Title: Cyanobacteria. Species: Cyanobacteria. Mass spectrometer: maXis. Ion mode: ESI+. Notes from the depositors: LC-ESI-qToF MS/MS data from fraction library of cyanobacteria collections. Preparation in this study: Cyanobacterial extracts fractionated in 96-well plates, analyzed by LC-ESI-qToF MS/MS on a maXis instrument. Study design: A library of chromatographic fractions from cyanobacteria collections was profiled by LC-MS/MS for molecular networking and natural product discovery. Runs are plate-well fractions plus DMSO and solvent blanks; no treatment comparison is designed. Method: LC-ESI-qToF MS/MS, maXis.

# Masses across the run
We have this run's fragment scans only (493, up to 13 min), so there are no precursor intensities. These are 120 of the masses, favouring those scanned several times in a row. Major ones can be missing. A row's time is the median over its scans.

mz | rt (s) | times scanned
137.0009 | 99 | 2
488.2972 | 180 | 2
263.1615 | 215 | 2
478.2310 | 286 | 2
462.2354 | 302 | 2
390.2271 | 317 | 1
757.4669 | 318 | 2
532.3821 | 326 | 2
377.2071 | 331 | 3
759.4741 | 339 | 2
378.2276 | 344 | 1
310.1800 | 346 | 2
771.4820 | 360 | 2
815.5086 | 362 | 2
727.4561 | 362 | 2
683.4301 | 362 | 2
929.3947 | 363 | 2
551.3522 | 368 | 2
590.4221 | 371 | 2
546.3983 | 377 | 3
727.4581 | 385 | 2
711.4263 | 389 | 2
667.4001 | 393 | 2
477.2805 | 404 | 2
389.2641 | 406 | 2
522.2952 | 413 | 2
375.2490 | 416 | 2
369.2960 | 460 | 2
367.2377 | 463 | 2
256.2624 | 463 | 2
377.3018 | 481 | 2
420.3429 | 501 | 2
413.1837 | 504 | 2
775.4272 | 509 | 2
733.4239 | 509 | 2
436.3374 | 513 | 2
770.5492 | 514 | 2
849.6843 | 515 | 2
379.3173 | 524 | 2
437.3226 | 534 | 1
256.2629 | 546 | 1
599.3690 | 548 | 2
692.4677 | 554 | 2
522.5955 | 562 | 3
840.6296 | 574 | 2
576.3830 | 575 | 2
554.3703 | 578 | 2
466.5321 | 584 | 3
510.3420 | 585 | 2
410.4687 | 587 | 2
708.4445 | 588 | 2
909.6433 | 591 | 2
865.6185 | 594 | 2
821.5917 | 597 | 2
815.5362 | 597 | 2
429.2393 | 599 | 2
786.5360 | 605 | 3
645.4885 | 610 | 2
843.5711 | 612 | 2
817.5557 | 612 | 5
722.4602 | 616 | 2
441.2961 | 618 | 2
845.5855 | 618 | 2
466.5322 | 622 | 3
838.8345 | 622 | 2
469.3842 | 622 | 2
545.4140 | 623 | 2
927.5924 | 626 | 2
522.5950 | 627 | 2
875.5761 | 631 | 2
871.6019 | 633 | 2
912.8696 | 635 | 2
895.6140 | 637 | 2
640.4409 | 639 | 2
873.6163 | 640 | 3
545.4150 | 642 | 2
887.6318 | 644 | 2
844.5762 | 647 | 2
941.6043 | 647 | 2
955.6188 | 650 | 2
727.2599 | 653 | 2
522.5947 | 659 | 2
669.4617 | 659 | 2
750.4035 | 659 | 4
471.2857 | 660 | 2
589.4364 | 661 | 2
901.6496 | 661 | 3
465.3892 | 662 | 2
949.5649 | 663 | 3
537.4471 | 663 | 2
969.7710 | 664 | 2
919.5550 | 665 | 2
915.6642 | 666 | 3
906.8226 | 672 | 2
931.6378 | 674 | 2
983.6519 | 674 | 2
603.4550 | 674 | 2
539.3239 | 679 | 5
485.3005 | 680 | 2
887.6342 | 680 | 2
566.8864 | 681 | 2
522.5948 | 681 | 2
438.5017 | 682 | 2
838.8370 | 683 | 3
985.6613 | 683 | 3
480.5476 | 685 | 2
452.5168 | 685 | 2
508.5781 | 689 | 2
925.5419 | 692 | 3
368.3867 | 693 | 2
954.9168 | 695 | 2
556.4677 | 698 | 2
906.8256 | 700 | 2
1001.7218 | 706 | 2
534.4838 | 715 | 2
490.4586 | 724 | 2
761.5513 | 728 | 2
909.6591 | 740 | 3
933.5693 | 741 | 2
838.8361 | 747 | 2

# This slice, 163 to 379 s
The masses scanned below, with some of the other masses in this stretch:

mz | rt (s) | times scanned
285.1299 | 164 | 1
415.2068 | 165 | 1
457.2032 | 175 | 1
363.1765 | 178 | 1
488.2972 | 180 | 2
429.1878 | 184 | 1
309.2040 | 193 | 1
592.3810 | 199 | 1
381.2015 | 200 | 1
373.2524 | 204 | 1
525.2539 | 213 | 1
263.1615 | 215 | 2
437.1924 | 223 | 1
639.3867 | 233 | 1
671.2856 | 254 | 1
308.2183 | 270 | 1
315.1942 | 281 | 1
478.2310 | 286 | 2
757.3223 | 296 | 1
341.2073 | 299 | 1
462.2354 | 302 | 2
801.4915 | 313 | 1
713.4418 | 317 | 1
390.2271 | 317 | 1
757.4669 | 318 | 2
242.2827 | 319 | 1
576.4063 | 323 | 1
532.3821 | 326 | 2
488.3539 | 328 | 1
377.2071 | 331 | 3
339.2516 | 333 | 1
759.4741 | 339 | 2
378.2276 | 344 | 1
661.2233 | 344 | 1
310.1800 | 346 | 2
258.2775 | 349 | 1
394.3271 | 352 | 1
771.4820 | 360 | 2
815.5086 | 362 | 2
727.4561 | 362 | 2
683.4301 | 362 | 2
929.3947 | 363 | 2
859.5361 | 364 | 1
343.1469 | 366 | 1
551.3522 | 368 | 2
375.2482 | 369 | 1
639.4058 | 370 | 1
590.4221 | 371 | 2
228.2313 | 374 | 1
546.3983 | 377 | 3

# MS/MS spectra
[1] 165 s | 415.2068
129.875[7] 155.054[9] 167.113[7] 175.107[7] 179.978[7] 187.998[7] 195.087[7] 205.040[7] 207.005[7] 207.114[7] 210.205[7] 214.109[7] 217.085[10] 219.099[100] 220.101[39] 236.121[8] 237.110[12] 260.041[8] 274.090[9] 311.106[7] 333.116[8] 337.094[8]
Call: Tentative composition C22H32NaO6+. A better scan would help confirm this.
Peak formulas, by exact mass: 155.054: C4H11O6+ | 195.087: C7H15O6+

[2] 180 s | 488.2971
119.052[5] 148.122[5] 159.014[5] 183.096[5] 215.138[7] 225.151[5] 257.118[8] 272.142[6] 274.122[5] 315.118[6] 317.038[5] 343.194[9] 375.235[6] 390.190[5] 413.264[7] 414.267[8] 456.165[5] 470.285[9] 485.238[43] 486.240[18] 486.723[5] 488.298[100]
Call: Tentative composition C26H43NNaO6+. A better scan would help confirm this.

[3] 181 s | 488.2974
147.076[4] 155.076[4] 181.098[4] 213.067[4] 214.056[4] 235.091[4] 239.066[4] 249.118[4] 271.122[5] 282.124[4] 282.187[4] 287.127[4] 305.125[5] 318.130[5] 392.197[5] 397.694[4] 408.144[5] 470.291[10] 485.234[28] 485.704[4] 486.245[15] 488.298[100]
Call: Tentative composition C26H43NNaO6+. A better scan would help confirm this.

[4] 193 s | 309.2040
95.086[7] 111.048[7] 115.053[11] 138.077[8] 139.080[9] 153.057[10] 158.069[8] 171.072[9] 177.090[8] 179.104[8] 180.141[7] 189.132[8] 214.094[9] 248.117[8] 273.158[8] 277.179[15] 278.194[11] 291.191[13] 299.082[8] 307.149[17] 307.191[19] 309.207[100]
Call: Tentative composition C18H29O4+. A better scan would help confirm this.

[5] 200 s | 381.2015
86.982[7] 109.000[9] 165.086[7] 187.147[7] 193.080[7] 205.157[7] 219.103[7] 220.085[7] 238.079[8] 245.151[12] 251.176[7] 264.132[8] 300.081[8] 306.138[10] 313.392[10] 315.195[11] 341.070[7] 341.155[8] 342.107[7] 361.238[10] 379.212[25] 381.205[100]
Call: Tentative composition C22H30NaO4+. This ion alone may not settle the call.

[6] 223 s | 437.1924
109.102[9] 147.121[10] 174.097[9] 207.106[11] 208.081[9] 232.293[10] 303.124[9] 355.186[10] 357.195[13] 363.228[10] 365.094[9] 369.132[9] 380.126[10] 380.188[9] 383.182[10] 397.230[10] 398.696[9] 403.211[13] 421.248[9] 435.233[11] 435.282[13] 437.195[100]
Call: Tentative composition C24H30NaO6+. This ion alone may not settle the call.

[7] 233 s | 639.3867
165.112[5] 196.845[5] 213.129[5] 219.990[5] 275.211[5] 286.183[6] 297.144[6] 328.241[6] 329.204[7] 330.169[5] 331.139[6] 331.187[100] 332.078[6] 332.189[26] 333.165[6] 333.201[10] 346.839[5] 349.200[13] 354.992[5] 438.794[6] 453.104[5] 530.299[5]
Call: Tentative composition C36H56NaO8+.
Peak formulas, by exact mass: 165.112: C7H17O4+ | 213.129: C15H17O+ | 297.144: C17H22NaO3+ | 333.201: C18H30NaO4+

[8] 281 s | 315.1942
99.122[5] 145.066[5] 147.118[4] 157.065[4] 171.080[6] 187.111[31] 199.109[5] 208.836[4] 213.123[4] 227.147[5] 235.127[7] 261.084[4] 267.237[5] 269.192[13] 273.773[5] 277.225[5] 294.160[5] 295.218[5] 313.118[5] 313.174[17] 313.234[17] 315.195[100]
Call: Tentative composition C20H27O3+.

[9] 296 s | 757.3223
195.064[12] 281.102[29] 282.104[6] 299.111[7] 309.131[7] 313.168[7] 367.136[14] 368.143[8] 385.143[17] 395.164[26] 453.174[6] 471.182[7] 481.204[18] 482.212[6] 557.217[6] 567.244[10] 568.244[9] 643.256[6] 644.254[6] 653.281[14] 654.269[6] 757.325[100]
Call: Likely formula C34H54O17 ([M+Na]+, ion C34H54NaO17+). A better scan would help confirm this.
Chance of each structure for C34H54O17 [M+Na]+: CCOC(=O)CC(C)OC(=O)CC(C)OC(=O)CC(C)OC(=O)CC(C)OC(=O)CC(C)OC(=O)CC(C)OC(=O)CC(C)OC(=O)CC(C)O (in silico), p=0.10 | CC(CC(=O)O)OC(=O)CC(C)OC(=O)CC(C)OC(=O)CC(C)OC(=O)CC(C)OC(=O)CC(C)OC(=O)CC(C)OC(=O)CC(O)C(C)C (in silico), p=0.04 | none of these, p=0.86
Peak formulas, by exact mass: 313.168: C16H25O6+ | 757.325: precursor

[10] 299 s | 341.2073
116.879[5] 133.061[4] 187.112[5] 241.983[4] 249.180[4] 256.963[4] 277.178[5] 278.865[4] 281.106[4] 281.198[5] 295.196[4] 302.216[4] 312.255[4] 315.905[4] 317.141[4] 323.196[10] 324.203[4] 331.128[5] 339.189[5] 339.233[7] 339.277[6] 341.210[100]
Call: Tentative composition C20H30NaO3+. This ion alone may not settle the call.

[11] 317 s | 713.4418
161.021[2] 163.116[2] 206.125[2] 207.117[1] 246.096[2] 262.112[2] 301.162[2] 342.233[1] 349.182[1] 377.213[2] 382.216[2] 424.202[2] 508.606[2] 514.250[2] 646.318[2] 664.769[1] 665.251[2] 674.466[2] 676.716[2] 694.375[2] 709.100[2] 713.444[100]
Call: Tentative composition C36H66NaO12+. This ion alone may not settle the call.

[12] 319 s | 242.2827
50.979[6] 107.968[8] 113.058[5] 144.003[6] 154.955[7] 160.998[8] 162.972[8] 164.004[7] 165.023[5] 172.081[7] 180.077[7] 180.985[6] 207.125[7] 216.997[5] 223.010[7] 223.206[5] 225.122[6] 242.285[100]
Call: Tentative composition C16H36N+. A better scan would help confirm this.

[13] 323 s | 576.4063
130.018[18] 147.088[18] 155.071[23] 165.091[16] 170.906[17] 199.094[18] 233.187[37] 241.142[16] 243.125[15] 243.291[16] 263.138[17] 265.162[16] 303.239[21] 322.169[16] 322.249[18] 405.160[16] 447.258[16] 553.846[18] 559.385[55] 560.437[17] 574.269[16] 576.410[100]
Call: Tentative composition C30H58NO9+. A better scan would help confirm this.

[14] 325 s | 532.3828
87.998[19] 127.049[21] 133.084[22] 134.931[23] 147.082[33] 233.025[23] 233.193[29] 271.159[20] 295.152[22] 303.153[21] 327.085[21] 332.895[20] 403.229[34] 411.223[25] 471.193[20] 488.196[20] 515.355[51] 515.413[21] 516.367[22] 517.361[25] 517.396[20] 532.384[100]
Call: Tentative composition C28H54NO8+. A better scan would help confirm this. Some main peaks are unassigned, so the spectrum may be mixed.

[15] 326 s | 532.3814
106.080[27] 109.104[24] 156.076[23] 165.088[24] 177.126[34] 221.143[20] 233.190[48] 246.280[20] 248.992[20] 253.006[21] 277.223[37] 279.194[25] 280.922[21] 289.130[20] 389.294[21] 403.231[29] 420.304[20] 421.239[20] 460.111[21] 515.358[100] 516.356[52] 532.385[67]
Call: Tentative composition C28H54NO8+. A better scan would help confirm this.
Peak formulas, by exact mass: 177.126: C12H17O+ | 233.190: C16H25O+ | 279.194: C17H27O3+ | 389.294: C21H41O6+ | 403.231: C20H35O8+ | 515.358: C28H51O8+ | 516.356: C27H50NO8+ | 532.385: precursor

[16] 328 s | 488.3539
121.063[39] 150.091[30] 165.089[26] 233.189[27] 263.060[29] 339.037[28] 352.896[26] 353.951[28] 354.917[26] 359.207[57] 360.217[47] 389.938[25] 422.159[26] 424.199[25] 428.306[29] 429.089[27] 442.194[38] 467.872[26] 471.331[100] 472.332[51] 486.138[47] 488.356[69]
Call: The ion is C26H50NO7+. A better scan would help confirm this. Some main peaks are unassigned, so the spectrum may be mixed.

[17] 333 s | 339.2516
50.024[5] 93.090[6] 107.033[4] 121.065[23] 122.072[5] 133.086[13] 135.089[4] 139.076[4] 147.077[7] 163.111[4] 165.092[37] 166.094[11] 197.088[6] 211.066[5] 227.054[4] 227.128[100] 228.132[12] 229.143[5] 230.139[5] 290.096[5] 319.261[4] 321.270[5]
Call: Tentative composition C20H35O4+. This ion alone may not settle the call.
Peak formulas, by exact mass: 107.033: C3H7O4+ | 121.065: C8H9O+ | 139.076: C8H11O2+ | 163.111: C11H15O+ | 165.092: C10H13O2+ | 227.128: C12H19O4+ | 229.143: C12H21O4+

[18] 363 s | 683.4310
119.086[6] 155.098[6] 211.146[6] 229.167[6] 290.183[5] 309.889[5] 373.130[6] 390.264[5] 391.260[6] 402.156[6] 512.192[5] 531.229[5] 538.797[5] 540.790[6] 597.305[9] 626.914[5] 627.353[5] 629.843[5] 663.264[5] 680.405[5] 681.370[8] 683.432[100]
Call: Tentative composition C35H64NaO11+. This ion alone may not settle the call.

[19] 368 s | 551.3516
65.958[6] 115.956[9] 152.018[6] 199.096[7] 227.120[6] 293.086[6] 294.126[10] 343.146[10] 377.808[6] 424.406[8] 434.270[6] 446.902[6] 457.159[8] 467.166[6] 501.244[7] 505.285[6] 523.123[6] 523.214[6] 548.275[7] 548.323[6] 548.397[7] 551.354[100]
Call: Tentative composition C29H52NaO8+. This ion alone may not settle the call.

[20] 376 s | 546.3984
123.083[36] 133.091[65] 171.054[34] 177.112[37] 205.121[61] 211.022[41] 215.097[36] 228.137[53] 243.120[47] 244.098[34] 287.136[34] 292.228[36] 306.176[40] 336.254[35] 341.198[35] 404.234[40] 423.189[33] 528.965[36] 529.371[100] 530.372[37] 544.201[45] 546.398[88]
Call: Tentative composition C29H56NO8+. A better scan would help confirm this.
Peak formulas, by exact mass: 205.121: C13H17O2+ | 211.022: C9H7O6+ | 228.137: C15H18NO+ | 243.120: C12H19O5+ | 244.098: C14H14NO3+ | 292.228: C18H30NO2+ | 529.371: C29H53O8+ | 546.398: precursor

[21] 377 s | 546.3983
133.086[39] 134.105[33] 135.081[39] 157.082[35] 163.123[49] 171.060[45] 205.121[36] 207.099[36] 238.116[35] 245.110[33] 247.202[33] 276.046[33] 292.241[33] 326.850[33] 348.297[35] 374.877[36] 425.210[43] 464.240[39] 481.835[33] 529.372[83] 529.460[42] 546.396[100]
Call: Tentative composition C29H56NO8+. A better scan would help confirm this. Some main peaks are unassigned, so the spectrum may be mixed.

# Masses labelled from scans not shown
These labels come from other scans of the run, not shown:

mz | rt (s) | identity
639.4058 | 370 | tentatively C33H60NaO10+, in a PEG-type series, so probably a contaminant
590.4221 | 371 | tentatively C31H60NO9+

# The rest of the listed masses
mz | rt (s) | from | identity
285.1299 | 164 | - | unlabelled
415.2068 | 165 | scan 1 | tentatively C22H32NaO6+
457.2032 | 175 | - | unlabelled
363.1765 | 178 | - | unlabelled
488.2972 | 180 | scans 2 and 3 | tentatively C26H43NNaO6+
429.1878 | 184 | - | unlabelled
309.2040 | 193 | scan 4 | tentatively C18H29O4+
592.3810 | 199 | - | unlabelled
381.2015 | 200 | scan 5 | tentatively C22H30NaO4+
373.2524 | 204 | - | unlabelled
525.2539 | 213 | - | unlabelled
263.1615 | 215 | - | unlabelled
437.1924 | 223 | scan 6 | tentatively C24H30NaO6+
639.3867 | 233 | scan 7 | tentatively C36H56NaO8+
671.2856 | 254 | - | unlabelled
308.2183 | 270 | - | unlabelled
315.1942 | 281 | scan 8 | tentatively C20H27O3+
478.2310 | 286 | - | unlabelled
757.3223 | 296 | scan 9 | probably C34H54O17 [M+Na]+
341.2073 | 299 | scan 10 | tentatively C20H30NaO3+
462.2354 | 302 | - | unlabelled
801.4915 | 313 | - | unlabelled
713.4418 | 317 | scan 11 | tentatively C36H66NaO12+
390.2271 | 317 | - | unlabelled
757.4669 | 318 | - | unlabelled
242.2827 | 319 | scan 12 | tentatively C16H36N+
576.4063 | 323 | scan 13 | tentatively C30H58NO9+
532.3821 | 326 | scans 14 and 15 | tentatively C28H54NO8+ (the spectrum may be mixed)
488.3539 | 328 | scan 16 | probably C26H50NO7+ (the spectrum may be mixed)
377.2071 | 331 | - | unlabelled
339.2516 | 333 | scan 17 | tentatively C20H35O4+
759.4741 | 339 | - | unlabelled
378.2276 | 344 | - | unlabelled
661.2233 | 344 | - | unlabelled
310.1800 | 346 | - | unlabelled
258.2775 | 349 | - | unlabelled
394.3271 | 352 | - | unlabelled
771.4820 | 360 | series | probably an ethoxylated polymer, one of a series 44.026 Da apart in neutral mass
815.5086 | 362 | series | probably an ethoxylated polymer, one of a series 44.026 Da apart in neutral mass
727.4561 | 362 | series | probably an ethoxylated polymer, one of a series 44.026 Da apart in neutral mass
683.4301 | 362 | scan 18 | tentatively C35H64NaO11+, in a PEG-type series, so probably a contaminant
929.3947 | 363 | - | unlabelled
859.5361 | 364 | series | probably an ethoxylated polymer, one of a series 44.026 Da apart in neutral mass
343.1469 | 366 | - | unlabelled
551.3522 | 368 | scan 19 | tentatively C29H52NaO8+
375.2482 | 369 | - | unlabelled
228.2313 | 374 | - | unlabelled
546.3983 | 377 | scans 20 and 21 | tentatively C29H56NO8+